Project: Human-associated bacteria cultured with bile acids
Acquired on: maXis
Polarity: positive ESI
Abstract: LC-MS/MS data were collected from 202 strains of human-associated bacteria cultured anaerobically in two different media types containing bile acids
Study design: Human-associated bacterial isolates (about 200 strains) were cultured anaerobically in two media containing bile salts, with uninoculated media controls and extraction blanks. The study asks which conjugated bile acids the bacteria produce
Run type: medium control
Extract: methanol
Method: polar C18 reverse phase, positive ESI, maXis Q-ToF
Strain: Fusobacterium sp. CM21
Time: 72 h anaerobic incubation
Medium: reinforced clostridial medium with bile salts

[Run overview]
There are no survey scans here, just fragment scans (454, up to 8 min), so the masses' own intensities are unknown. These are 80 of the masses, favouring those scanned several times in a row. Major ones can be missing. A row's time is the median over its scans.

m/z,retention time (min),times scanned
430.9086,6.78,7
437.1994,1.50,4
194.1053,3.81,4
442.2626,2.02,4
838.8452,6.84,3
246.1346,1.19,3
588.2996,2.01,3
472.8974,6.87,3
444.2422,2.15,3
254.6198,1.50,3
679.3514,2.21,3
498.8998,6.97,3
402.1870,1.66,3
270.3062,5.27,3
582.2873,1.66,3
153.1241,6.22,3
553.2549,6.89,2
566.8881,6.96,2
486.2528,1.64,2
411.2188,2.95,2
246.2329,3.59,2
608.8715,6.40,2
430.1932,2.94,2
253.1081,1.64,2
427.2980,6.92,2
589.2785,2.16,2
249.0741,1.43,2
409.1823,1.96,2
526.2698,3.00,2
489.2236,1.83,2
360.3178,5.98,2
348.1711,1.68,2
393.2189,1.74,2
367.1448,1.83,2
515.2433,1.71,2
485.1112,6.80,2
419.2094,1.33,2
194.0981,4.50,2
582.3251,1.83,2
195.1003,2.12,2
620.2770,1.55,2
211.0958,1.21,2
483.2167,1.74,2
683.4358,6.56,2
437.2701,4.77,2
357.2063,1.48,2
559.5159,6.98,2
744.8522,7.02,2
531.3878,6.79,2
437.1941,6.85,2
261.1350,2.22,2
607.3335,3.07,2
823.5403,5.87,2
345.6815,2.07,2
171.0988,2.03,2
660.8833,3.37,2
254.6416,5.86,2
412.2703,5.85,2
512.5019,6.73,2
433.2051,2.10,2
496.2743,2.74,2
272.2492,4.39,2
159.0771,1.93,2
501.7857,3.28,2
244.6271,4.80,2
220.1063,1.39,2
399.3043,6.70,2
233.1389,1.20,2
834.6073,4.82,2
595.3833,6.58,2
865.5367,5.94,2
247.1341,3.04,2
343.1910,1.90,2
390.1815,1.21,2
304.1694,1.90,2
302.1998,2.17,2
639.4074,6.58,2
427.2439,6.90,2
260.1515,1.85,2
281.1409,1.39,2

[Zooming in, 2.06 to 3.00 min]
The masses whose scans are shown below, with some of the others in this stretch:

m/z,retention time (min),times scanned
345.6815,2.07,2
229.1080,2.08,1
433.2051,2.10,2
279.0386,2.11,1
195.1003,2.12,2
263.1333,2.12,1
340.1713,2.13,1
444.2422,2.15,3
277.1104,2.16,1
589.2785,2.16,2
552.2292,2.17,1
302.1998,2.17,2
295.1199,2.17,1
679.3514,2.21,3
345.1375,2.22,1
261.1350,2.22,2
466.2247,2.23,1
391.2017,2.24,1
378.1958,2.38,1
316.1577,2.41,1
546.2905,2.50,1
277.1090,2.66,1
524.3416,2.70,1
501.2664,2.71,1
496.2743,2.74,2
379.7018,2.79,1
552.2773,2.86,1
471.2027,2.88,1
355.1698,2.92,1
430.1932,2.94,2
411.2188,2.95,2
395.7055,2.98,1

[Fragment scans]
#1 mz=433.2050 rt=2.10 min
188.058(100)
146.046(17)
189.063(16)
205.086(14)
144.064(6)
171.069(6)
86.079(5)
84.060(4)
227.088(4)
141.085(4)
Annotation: Ion formula probably C19H30N4NaO6+. Another ion of the same compound would help confirm this.
Peak assignments:
  146.046 = C6H7N2NaO+•
  188.058 = C10H8N2O2+•
  205.086 = C12H13O3+
  227.088 = C9H16NaO5+

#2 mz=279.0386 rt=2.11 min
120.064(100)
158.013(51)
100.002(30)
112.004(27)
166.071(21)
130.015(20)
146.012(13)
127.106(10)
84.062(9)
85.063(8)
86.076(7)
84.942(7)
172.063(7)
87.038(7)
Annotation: Small ions: 112.004 C4H2NO3+, 100.002 C3H2NO3+. No confident formula. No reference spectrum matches.

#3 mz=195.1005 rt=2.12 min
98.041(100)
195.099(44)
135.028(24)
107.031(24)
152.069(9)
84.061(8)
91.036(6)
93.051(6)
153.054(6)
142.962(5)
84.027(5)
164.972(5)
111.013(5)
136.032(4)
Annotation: Ion formula probably C11H15O3+. This scan alone may not settle the call. Some main peaks are unassigned, so the spectrum may be mixed.

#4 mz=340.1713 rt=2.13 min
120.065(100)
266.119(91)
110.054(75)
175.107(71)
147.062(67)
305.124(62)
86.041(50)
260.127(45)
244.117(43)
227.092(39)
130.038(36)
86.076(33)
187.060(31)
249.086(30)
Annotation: Small ions: 120.065 C4H10NO3+. No confident formula. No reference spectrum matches.

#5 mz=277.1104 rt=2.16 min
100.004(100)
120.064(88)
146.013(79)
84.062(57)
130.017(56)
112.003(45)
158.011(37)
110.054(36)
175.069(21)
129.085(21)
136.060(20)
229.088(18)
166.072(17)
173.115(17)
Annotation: No confident formula. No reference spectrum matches.

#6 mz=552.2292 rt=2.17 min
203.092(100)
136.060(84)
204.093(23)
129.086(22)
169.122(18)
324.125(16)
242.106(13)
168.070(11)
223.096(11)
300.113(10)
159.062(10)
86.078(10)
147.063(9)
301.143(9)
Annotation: Ion formula probably C24H34N5O10+. This scan alone may not settle the call.
Peak assignments:
  136.060 = C4H10NO4+
  169.122 = C10H17O2+
  223.096 = C12H15O4+
  242.106 = C14H14N2O2+•
  300.113 = C19H14N3O+
  324.125 = C22H16N2O+•

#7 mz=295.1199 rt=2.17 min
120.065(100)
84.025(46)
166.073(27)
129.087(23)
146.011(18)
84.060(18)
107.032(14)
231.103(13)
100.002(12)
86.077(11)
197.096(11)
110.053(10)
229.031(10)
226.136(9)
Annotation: Neutral losses: CH2O2 + H2O to 231.103. No confident formula. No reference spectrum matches.

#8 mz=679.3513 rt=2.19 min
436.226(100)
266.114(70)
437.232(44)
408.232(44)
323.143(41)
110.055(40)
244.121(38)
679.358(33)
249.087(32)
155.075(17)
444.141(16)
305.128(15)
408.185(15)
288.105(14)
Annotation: Ion formula probably C29H47N10O9+. This scan alone may not settle the call.
Structure candidates for C29H46N10O9 [M+H]+, most likely first:
  CC(C)CC(NC(=O)CNC(=O)C(CCC(N)=O)NC(=O)C(N)Cc1cnc[nH]1)C(=O)N1CCCC1C(=O)NC(CCC(N)=O)C(=O)O (0.28)
  CC(NC(=O)C(NC(=O)C(Cc1cnc[nH]1)NC(=O)C(N)CCC(N)=O)C(C)C)C(=O)N1CCCC1C(=O)NC(CCC(N)=O)C(=O)O (in silico) (0.05)
  none of these (0.67)
Peak assignments:
  444.141 = C21H22N3O8+
  679.358 = C29H47N10O9+ (precursor)

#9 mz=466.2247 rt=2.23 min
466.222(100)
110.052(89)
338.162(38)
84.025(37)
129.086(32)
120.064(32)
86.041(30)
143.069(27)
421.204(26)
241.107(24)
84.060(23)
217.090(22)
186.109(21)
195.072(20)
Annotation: Neutral losses: CH3NO to 421.204. No confident formula. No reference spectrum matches.

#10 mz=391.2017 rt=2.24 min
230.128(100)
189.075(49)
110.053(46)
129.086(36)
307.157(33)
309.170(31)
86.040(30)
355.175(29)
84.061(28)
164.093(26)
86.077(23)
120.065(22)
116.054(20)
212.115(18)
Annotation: Small ions: 120.065 C4H10NO3+. No confident formula. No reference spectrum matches.

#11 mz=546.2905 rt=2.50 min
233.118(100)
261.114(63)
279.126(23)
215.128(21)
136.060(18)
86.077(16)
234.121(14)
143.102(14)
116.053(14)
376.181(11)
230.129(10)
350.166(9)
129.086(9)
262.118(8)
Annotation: Ion formula probably C26H44NO11+.
Peak assignments:
  215.128 = C11H19O4+
  233.118 = C14H17O3+
  261.114 = C18H15NO+•
  279.126 = C18H17NO2+•
  376.181 = C13H30NO11+

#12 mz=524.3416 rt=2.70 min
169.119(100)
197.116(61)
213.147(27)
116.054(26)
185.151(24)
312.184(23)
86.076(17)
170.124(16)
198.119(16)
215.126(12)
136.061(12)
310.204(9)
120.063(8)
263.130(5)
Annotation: Ion formula probably C26H46N5O6+. This scan alone may not settle the call.

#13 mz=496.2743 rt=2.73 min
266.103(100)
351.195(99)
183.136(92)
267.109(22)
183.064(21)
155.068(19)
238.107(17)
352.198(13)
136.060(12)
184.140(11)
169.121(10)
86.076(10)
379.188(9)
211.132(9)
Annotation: Ion formula probably C23H38N5O7+. This scan alone may not settle the call.
Peak assignments:
  136.060 = C4H10NO4+
  183.064 = C7H9N3O3+•
  211.132 = C12H19O3+
  238.107 = C12H16NO4+
  351.195 = C21H25N3O2+•

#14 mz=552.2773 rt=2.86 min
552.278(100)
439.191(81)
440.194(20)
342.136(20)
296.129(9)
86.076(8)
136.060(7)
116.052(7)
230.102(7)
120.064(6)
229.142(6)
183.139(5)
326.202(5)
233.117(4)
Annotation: Ion formula probably C27H39N5NaO6+. This scan alone may not settle the call.

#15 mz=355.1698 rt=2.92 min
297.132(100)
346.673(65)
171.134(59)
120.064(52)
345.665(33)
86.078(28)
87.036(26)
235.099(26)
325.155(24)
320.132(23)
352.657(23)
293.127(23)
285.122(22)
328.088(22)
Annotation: Neutral losses: H2O + NH3 to 320.132. No confident formula. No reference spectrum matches.

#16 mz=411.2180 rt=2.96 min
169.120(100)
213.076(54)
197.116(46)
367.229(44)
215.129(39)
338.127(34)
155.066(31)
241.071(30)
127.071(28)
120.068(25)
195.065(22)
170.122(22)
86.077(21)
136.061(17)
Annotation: Ion formula probably C23H28FN4O2+. This scan alone may not settle the call.

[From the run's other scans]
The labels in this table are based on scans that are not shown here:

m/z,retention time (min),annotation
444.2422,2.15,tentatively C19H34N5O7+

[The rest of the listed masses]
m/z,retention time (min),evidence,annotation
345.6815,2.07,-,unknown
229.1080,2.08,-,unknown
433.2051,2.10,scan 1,tentatively C19H30N4NaO6+
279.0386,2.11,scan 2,unknown
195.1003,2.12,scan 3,tentatively C11H15O3+ (the spectrum may be mixed)
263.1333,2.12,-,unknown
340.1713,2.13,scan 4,unknown
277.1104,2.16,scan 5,unknown
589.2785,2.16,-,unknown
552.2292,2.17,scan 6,tentatively C24H34N5O10+
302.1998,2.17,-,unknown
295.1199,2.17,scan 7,unknown
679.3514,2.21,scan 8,tentatively C29H47N10O9+
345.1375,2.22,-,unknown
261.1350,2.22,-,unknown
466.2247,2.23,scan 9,unknown
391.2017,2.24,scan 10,unknown
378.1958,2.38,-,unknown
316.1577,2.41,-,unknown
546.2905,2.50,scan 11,tentatively C26H44NO11+
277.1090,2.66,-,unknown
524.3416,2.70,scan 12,tentatively C26H46N5O6+
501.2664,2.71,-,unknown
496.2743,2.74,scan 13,tentatively C23H38N5O7+
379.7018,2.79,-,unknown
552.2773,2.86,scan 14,tentatively C27H39N5NaO6+
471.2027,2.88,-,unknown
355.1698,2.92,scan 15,unknown
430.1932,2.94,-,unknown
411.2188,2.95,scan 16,tentatively C23H28FN4O2+
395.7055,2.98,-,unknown